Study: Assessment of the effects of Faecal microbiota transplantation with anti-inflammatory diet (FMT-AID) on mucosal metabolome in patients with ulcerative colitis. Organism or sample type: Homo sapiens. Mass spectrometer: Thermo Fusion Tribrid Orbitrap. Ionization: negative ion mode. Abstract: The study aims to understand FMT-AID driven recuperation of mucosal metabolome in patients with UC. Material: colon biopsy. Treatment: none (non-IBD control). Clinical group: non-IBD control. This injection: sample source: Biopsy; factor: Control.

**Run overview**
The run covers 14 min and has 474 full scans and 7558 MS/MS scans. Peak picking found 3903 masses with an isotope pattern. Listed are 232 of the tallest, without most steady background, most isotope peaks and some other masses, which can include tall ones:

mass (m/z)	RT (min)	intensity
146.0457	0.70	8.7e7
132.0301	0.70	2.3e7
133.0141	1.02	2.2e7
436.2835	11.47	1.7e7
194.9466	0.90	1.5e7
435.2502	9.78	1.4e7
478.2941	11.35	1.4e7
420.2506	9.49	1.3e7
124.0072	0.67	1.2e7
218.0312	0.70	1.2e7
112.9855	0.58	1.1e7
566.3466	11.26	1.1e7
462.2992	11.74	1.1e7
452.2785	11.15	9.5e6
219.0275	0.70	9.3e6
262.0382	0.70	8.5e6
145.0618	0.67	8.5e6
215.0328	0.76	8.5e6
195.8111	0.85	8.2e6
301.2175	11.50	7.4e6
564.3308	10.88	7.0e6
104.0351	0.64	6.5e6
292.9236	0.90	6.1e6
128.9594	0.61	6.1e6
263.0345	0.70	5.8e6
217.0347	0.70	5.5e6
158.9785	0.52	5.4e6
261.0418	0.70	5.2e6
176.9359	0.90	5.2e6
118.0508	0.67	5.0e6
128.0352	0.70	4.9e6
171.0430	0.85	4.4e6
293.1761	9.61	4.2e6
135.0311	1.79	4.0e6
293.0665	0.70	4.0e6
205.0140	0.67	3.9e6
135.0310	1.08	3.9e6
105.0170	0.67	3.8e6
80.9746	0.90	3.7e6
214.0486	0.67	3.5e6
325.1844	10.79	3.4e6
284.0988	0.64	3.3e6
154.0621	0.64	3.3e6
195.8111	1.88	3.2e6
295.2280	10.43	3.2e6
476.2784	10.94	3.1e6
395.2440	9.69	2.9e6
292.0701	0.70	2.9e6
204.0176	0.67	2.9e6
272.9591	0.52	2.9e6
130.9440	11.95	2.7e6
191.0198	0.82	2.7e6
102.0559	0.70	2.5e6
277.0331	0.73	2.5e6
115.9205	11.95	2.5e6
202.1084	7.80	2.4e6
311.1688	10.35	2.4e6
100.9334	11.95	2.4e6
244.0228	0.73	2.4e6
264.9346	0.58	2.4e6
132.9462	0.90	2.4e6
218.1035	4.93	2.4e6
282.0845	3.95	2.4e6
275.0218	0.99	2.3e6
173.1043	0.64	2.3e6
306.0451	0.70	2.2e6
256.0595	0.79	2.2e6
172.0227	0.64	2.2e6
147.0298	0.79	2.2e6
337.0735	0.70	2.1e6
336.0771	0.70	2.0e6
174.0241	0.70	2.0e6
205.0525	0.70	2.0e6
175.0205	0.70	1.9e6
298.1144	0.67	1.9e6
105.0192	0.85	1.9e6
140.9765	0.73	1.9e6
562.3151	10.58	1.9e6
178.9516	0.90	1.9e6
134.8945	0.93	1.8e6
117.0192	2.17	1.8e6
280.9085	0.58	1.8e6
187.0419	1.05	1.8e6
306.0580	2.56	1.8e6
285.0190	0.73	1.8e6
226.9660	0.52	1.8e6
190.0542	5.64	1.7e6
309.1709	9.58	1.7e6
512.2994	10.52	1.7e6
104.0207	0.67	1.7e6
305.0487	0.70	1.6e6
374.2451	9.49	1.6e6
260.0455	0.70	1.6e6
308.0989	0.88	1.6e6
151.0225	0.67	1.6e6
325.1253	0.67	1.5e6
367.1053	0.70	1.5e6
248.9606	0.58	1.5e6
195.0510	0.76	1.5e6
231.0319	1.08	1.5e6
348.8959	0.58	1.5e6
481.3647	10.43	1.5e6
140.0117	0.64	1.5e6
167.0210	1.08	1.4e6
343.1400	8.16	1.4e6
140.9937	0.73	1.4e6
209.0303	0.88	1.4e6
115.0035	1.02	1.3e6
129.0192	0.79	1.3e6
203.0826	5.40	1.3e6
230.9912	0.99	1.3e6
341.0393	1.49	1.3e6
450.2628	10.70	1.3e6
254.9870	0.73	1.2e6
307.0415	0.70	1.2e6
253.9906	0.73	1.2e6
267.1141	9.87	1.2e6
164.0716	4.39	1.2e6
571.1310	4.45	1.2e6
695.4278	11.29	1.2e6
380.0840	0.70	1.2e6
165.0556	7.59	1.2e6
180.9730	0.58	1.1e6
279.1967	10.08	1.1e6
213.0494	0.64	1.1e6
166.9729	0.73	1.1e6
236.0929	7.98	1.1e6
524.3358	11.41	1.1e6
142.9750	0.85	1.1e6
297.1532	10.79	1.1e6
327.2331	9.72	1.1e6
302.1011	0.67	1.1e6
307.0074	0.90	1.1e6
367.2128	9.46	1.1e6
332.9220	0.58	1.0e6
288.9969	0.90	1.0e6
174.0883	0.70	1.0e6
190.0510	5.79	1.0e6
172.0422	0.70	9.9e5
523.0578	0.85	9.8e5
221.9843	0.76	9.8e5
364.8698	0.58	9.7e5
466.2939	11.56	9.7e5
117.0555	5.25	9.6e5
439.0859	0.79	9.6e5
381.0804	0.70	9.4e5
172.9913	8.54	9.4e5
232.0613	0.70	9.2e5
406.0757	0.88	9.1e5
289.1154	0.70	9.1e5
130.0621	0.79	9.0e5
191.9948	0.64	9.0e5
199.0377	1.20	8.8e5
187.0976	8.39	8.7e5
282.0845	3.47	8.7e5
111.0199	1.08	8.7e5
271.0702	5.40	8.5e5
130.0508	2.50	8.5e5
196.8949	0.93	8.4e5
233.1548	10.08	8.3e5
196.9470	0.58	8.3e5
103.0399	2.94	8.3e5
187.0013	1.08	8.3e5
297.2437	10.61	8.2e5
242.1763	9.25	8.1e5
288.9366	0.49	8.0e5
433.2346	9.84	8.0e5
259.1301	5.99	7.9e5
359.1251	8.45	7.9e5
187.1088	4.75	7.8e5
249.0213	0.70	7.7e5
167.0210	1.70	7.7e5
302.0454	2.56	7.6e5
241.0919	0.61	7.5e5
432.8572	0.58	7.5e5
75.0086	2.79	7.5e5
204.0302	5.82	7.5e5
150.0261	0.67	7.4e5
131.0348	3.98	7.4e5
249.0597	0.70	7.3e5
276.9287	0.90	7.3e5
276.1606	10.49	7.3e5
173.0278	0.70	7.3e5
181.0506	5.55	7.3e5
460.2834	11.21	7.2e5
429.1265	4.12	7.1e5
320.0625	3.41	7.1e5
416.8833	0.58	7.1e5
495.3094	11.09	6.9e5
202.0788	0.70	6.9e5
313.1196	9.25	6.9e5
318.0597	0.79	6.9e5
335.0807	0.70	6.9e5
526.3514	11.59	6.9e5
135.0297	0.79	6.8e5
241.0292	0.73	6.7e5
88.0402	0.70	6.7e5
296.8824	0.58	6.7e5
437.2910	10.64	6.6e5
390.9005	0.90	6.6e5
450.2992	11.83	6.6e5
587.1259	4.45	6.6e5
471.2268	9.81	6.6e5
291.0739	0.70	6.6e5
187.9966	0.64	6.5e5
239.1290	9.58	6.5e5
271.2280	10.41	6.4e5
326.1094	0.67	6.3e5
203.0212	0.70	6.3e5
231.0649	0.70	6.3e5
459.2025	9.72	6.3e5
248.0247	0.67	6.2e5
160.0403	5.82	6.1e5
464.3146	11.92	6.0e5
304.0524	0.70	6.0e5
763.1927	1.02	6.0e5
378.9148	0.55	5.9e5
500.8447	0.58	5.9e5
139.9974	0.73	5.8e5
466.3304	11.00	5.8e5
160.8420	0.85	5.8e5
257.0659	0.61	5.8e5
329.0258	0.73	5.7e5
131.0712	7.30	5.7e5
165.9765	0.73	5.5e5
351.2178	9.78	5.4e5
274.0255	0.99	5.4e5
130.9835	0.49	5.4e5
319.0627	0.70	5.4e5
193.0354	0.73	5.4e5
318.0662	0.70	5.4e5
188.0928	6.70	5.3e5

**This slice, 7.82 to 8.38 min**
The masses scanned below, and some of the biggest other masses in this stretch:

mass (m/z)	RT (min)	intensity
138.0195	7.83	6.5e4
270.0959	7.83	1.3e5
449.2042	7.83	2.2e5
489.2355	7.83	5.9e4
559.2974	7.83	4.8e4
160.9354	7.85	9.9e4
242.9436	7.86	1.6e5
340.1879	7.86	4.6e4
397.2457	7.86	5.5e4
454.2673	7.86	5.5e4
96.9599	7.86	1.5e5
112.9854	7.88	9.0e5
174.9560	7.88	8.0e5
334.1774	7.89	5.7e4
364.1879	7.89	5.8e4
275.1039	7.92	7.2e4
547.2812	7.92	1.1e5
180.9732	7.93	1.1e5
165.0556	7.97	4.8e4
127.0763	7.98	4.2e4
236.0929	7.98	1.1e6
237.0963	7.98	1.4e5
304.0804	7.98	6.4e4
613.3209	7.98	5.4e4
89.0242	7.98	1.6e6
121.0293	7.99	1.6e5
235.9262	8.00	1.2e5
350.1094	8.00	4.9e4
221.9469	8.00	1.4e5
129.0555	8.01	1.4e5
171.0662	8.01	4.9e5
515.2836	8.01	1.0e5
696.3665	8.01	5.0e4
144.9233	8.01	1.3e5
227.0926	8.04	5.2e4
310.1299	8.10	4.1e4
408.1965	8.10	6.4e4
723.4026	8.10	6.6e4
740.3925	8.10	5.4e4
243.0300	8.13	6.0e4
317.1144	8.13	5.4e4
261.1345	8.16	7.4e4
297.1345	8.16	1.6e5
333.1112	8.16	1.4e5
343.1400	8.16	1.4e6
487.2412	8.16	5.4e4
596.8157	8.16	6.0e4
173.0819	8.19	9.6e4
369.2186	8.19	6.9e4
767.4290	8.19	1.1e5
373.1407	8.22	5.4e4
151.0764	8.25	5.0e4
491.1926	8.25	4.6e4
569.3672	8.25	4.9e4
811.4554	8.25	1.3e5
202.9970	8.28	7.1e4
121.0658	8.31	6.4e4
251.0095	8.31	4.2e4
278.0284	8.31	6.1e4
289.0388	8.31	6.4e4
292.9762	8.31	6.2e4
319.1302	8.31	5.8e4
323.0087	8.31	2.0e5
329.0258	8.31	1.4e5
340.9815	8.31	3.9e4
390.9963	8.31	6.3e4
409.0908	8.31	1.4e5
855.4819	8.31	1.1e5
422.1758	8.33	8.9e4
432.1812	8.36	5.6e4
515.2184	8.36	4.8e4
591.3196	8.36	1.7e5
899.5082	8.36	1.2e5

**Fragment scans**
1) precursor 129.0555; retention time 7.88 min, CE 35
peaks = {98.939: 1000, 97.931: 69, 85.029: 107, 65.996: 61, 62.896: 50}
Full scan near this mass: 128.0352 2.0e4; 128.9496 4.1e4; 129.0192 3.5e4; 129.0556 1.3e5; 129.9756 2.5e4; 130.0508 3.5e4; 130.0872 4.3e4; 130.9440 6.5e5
Best ion formula, uncertain: C6H9O3-. Possibly formed in the source. Much of the strong signal is not assigned to this ion.

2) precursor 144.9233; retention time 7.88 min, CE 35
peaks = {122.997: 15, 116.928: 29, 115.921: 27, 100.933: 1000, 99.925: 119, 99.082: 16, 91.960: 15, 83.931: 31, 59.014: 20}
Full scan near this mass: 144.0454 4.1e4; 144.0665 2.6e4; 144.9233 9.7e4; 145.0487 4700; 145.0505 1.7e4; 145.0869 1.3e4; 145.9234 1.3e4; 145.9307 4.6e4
Likely inorganic or metal-containing ion.

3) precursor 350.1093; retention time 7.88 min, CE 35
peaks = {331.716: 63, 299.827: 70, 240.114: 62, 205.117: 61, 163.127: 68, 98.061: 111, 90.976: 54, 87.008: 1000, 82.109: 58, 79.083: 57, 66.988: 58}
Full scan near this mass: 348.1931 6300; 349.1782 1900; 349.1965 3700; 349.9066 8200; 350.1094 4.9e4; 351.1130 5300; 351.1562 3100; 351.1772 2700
C13H20NO10-; most likely C13H21NO10 as [M-H]-. No structure assigned. A better scan would help confirm this.
Peaks: 98.061 = C5H8NO- | 87.008 = C3H3O3-
Structure candidates for C13H21NO10 [M-H]-, most likely first: N-Acetyl-9-O-acetylneuraminic acid, CC(=O)NC1C(O)CC(O)(C(=O)O)OC1C(O)C(O)COC(C)=O, p=35% | 7-O-Acetyl-N-acetylneuraminic acid, CC(=O)NC1C(O)CC(O)(C(=O)O)OC1C(OC(C)=O)C(O)CO, p=10% | CC(=O)NC1C(OC(C)=O)CC(O)(C(=O)O)OC1C(O)C(O)CO, p=6% | not listed, p=49%

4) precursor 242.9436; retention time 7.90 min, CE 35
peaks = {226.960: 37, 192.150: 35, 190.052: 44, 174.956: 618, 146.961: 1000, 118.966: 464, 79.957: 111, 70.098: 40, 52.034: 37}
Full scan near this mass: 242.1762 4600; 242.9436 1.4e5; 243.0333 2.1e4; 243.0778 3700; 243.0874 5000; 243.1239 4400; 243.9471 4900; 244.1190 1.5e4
Likely inorganic or metal-containing ion. A better scan would help confirm this.

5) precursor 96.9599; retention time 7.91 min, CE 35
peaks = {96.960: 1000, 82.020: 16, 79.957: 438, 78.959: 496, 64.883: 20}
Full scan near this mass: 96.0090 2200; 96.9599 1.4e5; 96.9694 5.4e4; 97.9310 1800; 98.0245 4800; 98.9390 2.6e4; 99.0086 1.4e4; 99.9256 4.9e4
Likely inorganic or metal-containing ion.

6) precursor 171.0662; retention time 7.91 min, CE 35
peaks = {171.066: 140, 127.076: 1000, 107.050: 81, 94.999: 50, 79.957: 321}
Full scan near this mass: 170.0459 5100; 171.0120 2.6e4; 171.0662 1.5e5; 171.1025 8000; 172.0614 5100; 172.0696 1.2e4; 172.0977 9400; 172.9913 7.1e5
C8H11O4-; most likely C8H12O4 as [M-H]-. No structure assigned.
Peaks: 171.066 = C8H11O4- (precursor) | 127.076 = C7H11O2- loss of CO2 | 107.050 = C7H7O- loss of CH2O2 + H2O
Structure candidates for C8H12O4 [M-H]-, most likely first: 1,4-Cyclohexanedicarboxylic acid, O=C(O)C1CCC(C(=O)O)CC1, p=23% | 1,2-Cyclohexanedicarboxylic acid, O=C(O)C1CCCCC1C(=O)O, p=7% | 1,3-Cyclohexanedicarboxylic acid, O=C(O)C1CCCC(C(=O)O)C1, p=6% | cyclohexane-1,1-dicarboxylic acid, O=C(O)C1(C(=O)O)CCCCC1, p=3% | not listed, p=61%

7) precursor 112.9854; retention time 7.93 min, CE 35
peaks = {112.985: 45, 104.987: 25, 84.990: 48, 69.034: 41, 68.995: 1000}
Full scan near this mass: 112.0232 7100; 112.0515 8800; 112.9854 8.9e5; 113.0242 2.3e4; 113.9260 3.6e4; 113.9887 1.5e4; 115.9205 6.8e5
Likely Trifluoroacetic acid, O=C(O)C(F)(F)F (C2HF3O2, [M-H]-).
Peaks: 112.985 = C2F3O2- (precursor) | 84.990 = CF3O- loss of CO | 68.995 = CF3- loss of CO2
Structure candidates for C2HF3O2 [M-H]-, most likely first: Trifluoroacetic acid, O=C(O)C(F)(F)F, p=81% | not listed, p=19%

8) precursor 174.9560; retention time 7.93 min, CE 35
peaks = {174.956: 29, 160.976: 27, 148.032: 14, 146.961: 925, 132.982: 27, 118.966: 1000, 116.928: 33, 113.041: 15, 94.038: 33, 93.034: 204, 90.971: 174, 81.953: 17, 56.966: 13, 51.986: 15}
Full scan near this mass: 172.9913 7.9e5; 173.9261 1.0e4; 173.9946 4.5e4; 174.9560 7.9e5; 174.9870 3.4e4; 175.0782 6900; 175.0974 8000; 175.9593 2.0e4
Reads as calcium adduct ion (CaC3H3O6-).

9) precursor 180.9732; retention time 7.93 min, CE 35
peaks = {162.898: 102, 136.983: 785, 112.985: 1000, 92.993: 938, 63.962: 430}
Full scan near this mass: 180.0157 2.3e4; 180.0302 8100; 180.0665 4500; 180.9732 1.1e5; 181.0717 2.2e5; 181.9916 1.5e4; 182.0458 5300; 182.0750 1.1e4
Tentatively Trifluoroacetic acid, O=C(O)C(F)(F)F (C2HF3O2, [M-H+HCOONa]-). Another ion of the same compound would help confirm this. The spectrum may be mixed.
Peaks: 136.983 = C2HF3NaO2- loss of CO2 | 112.985 = C2F3O2- loss of CHNaO2

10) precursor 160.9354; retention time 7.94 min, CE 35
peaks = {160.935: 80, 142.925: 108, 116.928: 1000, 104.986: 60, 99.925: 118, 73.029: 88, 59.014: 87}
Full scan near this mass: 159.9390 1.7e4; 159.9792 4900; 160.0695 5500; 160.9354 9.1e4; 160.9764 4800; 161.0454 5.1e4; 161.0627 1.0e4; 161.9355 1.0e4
Likely inorganic or metal-containing ion.

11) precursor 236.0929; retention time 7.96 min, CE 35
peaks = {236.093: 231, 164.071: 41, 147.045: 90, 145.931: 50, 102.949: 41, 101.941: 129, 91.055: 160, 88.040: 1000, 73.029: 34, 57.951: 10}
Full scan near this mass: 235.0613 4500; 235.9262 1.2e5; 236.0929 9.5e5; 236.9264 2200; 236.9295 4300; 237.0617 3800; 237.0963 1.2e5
Putatively N-lactoyl-phenylalanine (C12H15NO4, [M-H]-): CC(O)C(=O)NC(Cc1ccccc1)C(=O)O Stereochemistry is not determined.
Peaks: 236.093 = C12H14NO4- (precursor) | 164.071 = C9H10NO2- (piece *NC(Cc1ccccc1)C(=O)O) | 147.045 = C9H7O2- (piece *C(Cc1ccccc1)C(=O)O) | 91.055 = C7H7- (piece *Cc1ccccc1) | 88.040 = C3H6NO2- | 73.029 = C3H5O2-

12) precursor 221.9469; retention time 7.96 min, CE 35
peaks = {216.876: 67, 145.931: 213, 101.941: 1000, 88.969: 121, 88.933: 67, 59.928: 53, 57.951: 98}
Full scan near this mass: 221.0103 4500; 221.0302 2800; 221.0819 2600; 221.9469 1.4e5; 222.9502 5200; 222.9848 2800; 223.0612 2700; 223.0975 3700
Likely inorganic or metal-containing ion.

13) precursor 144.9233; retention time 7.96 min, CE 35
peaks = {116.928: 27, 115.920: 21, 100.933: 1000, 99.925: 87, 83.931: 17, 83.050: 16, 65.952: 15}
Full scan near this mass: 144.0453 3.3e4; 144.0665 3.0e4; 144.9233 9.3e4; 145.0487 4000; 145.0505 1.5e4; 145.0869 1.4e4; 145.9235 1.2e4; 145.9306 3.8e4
Likely inorganic or metal-containing ion.

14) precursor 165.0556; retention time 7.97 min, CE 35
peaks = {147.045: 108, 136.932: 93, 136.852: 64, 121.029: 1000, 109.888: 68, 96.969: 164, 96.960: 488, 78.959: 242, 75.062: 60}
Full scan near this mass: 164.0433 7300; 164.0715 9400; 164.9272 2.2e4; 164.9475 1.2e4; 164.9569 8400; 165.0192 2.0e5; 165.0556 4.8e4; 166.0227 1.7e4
Composition C9H9O3-; not identified further.
Peaks: 147.045 = C9H7O2- loss of H2O | 121.029 = C7H5O2- loss of C2H4O

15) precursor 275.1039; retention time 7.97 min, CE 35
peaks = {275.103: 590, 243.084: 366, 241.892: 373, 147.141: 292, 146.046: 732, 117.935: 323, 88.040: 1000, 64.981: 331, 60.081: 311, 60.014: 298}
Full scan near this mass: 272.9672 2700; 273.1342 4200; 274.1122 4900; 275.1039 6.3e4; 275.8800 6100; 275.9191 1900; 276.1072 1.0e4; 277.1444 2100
Best ion formula, uncertain: C14H15N2O4-.

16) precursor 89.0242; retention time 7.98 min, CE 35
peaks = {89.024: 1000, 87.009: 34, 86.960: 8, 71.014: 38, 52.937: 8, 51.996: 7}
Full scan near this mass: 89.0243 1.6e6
C3H5O3-; most likely C3H6O3 as [M-H]-. No structure assigned.

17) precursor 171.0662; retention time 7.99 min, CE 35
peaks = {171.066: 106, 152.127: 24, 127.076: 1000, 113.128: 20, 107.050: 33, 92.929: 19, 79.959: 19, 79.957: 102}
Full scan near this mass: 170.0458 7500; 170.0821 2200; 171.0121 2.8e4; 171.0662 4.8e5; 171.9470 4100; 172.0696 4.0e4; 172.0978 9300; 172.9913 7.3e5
C8H11O4-; most likely C8H12O4 as [M-H]-. No structure assigned.
Peaks: 171.066 = C8H11O4- (precursor) | 127.076 = C7H11O2- loss of CO2
Structure candidates for C8H12O4 [M-H]-, most likely first: 1,4-Cyclohexanedicarboxylic acid, O=C(O)C1CCC(C(=O)O)CC1, p=23% | 1,2-Cyclohexanedicarboxylic acid, O=C(O)C1CCCCC1C(=O)O, p=7% | 1,3-Cyclohexanedicarboxylic acid, O=C(O)C1CCCC(C(=O)O)C1, p=6% | cyclohexane-1,1-dicarboxylic acid, O=C(O)C1(C(=O)O)CCCCC1, p=3% | not listed, p=61%

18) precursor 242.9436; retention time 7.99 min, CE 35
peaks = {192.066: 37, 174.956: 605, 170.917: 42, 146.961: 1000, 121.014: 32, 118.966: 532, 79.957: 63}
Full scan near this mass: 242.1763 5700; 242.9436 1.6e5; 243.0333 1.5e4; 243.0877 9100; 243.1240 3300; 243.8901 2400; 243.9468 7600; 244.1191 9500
Likely inorganic or metal-containing ion. A better scan would help confirm this.

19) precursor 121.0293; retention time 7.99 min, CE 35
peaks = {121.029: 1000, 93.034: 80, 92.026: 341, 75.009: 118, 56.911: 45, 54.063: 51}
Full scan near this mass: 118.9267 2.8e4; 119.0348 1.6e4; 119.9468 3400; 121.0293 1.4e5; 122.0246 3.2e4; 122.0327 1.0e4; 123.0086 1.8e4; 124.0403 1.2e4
Tentatively 4-hydroxybenzaldehyde, O=Cc1ccc(O)cc1 or a related isomer (C7H6O2, [M-H]-).
Peaks: 121.029 = C7H5O2- (precursor) | 93.034 = C6H5O- loss of CO | 92.026 = C6H4O-•
Structure candidates for C7H6O2 [M-H]-, most likely first: 4-hydroxybenzaldehyde, O=Cc1ccc(O)cc1, p=49% | 3-Hydroxybenzaldehyde, O=Cc1cccc(O)c1, p=18% | 3-(hydroxymethylidene)cyclopenta-1,4-diene-1-carbaldehyde, O=CC1=CC(=CO)C=C1, p=4% | not listed, p=29%

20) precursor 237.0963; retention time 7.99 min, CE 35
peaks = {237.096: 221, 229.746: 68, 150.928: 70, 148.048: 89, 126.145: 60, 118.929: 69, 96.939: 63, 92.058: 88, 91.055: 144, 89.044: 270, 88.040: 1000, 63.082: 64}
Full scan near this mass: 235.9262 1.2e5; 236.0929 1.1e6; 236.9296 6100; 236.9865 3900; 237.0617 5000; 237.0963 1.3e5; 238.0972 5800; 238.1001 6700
Tentatively N-lactoyl-phenylalanine, CC(O)C(=O)NC(Cc1ccccc1)C(=O)O or a related isomer (C12H15NO4, [M-H]-). The selected precursor is its M+1 isotope peak.

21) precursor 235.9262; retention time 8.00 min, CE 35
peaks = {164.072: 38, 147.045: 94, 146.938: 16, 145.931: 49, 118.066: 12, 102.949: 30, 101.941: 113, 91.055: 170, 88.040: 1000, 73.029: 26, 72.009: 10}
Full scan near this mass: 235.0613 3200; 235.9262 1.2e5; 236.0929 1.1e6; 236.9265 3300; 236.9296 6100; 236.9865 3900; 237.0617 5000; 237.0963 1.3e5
Likely inorganic or metal-containing ion. The spectrum may be mixed.

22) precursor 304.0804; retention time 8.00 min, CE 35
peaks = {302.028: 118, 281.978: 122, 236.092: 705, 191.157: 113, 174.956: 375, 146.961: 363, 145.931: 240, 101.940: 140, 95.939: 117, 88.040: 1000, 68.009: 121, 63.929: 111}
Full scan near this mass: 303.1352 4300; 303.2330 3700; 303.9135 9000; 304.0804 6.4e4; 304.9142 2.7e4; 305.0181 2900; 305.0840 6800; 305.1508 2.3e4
Comes out with scan 11, and together they fit one molecule, C12H15NO4, as [M-H]- there and [M-H+HCOONa]- here. That would make the ion C13H15NNaO6-.

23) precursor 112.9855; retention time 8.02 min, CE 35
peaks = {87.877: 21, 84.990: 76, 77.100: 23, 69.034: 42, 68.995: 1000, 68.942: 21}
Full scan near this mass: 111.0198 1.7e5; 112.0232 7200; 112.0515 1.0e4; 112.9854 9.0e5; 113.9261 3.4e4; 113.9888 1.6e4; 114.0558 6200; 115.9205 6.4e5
Likely Trifluoroacetic acid, O=C(O)C(F)(F)F (C2HF3O2, [M-H]-).
Peaks: 84.990 = CF3O- loss of CO | 68.995 = CF3- loss of CO2
Structure candidates for C2HF3O2 [M-H]-, most likely first: Trifluoroacetic acid, O=C(O)C(F)(F)F, p=81% | not listed, p=19%

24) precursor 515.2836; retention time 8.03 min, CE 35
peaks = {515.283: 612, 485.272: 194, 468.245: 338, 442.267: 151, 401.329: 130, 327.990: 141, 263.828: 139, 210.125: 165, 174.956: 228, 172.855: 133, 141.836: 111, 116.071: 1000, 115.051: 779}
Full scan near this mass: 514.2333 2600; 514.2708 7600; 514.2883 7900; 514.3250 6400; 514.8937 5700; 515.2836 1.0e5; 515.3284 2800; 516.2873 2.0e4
C22H39N6O8-; most likely C22H40N6O8 as [M-H]-. No structure assigned. A better scan would help confirm this.
Peaks: 515.283 = C22H39N6O8- (precursor) | 485.272 = C21H37N6O7- loss of CH2O | 468.245 = C21H34N5O7- loss of CH5NO | 210.125 = C10H16N3O2- | 116.071 = C5H10NO2- | 115.051 = C4H7N2O2-

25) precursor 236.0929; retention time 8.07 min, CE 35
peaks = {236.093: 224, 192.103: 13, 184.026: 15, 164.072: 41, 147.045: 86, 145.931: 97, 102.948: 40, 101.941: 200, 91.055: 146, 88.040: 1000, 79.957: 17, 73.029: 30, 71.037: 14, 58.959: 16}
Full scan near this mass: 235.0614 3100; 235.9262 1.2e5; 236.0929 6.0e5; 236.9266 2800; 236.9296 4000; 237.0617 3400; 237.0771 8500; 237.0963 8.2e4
Level 3: C12H15NO4 | [M-H]- | N-lactoyl-phenylalanine or isomer | CC(O)C(=O)NC(Cc1ccccc1)C(=O)O.
Peaks: 236.093 = C12H14NO4- (precursor) | 192.103 = C11H14NO2- loss of CO2 | 164.072 = C9H10NO2- loss of C3H4O2 | 147.045 = C9H7O2- loss of C3H7NO2 | 91.055 = C7H7- | 88.040 = C3H6NO2- | 73.029 = C3H5O2-

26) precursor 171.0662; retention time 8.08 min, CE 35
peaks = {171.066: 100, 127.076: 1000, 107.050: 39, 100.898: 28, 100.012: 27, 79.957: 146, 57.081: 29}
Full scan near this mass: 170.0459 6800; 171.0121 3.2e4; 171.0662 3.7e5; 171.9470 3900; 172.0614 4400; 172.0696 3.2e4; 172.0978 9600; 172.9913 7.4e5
C8H11O4-; most likely C8H12O4 as [M-H]-. No structure assigned.
Peaks: 171.066 = C8H11O4- (precursor) | 127.076 = C7H11O2- loss of CO2
Structure candidates for C8H12O4 [M-H]-, most likely first: 1,4-Cyclohexanedicarboxylic acid, O=C(O)C1CCC(C(=O)O)CC1, p=23% | 1,2-Cyclohexanedicarboxylic acid, O=C(O)C1CCCCC1C(=O)O, p=7% | 1,3-Cyclohexanedicarboxylic acid, O=C(O)C1CCCC(C(=O)O)C1, p=6% | cyclohexane-1,1-dicarboxylic acid, O=C(O)C1(C(=O)O)CCCCC1, p=3% | not listed, p=61%

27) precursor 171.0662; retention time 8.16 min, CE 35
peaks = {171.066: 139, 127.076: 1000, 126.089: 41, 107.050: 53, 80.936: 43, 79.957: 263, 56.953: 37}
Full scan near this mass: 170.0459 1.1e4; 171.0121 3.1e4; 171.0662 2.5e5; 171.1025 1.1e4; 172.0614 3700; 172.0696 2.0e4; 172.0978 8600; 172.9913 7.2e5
C8H11O4-; most likely C8H12O4 as [M-H]-. No structure assigned.
Peaks: 171.066 = C8H11O4- (precursor) | 127.076 = C7H11O2- loss of CO2 | 107.050 = C7H7O- loss of CH2O2 + H2O
Structure candidates for C8H12O4 [M-H]-, most likely first: 1,4-Cyclohexanedicarboxylic acid, O=C(O)C1CCC(C(=O)O)CC1, p=23% | 1,2-Cyclohexanedicarboxylic acid, O=C(O)C1CCCCC1C(=O)O, p=7% | 1,3-Cyclohexanedicarboxylic acid, O=C(O)C1CCCC(C(=O)O)C1, p=6% | cyclohexane-1,1-dicarboxylic acid, O=C(O)C1(C(=O)O)CCCCC1, p=3% | not listed, p=61%

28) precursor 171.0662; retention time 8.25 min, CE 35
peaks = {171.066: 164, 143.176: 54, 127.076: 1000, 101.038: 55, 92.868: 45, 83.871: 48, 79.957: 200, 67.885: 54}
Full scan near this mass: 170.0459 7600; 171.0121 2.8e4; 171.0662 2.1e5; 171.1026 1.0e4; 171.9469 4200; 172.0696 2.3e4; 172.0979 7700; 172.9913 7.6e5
C8H11O4-; most likely C8H12O4 as [M-H]-. No structure assigned.
Peaks: 171.066 = C8H11O4- (precursor) | 127.076 = C7H11O2- loss of CO2
Structure candidates for C8H12O4 [M-H]-, most likely first: 1,4-Cyclohexanedicarboxylic acid, O=C(O)C1CCC(C(=O)O)CC1, p=21% | not listed, p=79%

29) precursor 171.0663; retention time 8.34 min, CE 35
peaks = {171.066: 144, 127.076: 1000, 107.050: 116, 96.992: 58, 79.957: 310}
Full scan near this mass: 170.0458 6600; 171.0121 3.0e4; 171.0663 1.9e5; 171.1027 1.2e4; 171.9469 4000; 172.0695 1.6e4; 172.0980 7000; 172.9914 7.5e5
C8H11O4-; most likely C8H12O4 as [M-H]-. No structure assigned.
Peaks: 171.066 = C8H11O4- (precursor) | 127.076 = C7H11O2- loss of CO2 | 107.050 = C7H7O- loss of CH2O2 + H2O | 96.992 = C4HO3- loss of C4H10O
Structure candidates for C8H12O4 [M-H]-, most likely first: 1,4-Cyclohexanedicarboxylic acid, O=C(O)C1CCC(C(=O)O)CC1, p=23% | 1,2-Cyclohexanedicarboxylic acid, O=C(O)C1CCCCC1C(=O)O, p=7% | 1,3-Cyclohexanedicarboxylic acid, O=C(O)C1CCCC(C(=O)O)C1, p=6% | cyclohexane-1,1-dicarboxylic acid, O=C(O)C1(C(=O)O)CCCCC1, p=3% | not listed, p=61%

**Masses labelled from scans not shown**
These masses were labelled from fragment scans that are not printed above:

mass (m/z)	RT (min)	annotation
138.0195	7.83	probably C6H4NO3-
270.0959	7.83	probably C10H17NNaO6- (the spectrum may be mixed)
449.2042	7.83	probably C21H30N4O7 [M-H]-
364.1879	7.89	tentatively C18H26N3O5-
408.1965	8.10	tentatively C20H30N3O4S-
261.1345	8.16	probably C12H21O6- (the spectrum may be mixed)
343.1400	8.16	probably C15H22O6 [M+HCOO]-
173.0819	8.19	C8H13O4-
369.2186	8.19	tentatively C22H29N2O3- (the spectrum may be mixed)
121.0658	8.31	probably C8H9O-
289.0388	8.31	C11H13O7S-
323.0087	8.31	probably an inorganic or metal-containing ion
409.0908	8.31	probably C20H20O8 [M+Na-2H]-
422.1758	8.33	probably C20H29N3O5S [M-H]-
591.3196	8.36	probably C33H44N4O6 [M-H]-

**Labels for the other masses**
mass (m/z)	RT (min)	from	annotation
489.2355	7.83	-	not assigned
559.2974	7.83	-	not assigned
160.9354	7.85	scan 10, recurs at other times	probably an inorganic or metal-containing ion (perhaps background, or a peak's tail)
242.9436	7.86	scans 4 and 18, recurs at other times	probably an inorganic or metal-containing ion (perhaps background, or a peak's tail)
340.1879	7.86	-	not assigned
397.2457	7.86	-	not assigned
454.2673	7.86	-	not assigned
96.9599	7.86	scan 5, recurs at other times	probably an inorganic or metal-containing ion (perhaps background, or a peak's tail)
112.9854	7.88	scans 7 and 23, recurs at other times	likely Trifluoroacetic acid, C2HF3O2 [M-H]-, usually a lab contaminant (perhaps background, or a peak's tail)
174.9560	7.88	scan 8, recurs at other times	probably a calcium adduct ion (perhaps background, or a peak's tail)
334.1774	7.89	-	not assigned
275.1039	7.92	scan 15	tentatively C14H15N2O4-
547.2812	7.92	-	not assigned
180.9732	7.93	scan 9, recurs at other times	tentatively Trifluoroacetic acid, C2HF3O2 [M-H+HCOONa]- (the spectrum may be mixed), usually a lab contaminant (perhaps background, or a peak's tail)
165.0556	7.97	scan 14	C9H9O3-
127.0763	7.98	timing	probably an in-source fragment of the molecule that gives 171.0662 (C8H12O4)
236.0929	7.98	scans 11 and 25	putatively N-lactoyl-phenylalanine, C12H15NO4 [M-H]-
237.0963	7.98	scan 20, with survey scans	probably an isotope peak of 236.0929
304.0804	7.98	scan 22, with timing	probably [M-H+HCOONa]- of the molecule that gives 236.0929 (putatively N-lactoyl-phenylalanine)
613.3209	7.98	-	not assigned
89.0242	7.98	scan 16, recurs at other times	probably C3H6O3 [M-H]- (perhaps background, or a peak's tail)
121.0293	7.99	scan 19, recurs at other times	tentatively 4-hydroxybenzaldehyde or an isomer, C7H6O2 [M-H]- (perhaps background, or a peak's tail)
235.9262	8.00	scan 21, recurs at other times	probably an inorganic or metal-containing ion (perhaps background, or a peak's tail)
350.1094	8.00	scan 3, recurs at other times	probably C13H21NO10 [M-H]- (perhaps background, or a peak's tail)
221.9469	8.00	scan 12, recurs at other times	probably an inorganic or metal-containing ion (perhaps background, or a peak's tail)
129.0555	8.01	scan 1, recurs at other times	tentatively C6H9O3- (the spectrum may be mixed) (perhaps background, or a peak's tail)
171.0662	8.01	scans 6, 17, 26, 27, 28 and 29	probably C8H12O4 [M-H]-
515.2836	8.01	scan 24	probably C22H40N6O8 [M-H]-
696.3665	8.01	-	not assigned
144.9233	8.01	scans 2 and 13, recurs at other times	probably an inorganic or metal-containing ion (perhaps background, or a peak's tail)
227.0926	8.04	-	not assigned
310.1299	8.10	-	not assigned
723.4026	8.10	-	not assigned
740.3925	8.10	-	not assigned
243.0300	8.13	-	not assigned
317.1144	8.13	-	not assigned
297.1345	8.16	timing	probably [M-H]- of the molecule that gives 343.1400 (C15H22O6)
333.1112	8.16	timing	probably [M+Cl]- of the molecule that gives 343.1400 (C15H22O6)
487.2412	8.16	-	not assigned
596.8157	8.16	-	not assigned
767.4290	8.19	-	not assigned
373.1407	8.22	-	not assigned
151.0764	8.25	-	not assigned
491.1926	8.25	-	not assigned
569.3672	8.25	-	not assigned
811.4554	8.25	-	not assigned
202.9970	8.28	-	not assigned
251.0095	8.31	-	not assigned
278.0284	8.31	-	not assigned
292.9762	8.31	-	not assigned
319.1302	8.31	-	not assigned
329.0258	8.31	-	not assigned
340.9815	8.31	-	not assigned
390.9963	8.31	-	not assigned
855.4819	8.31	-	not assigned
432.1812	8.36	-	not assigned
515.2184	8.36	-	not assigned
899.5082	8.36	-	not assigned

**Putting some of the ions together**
- At 7.98 min, 2 masses probably come from one molecule, putatively N-lactoyl-phenylalanine (C12H15NO4): 236.0929 [M-H]- and 304.0804 [M-H+HCOONa]-.
- At 8.01 min, 2 masses probably come from one molecule, C8H12O4: 171.0662 [M-H]- and 127.0763 fragment.
- At 8.16 min, 3 masses probably come from one molecule, C15H22O6: 343.1400 [M+HCOO]-, 297.1345 [M-H]- and 333.1112 [M+Cl]-.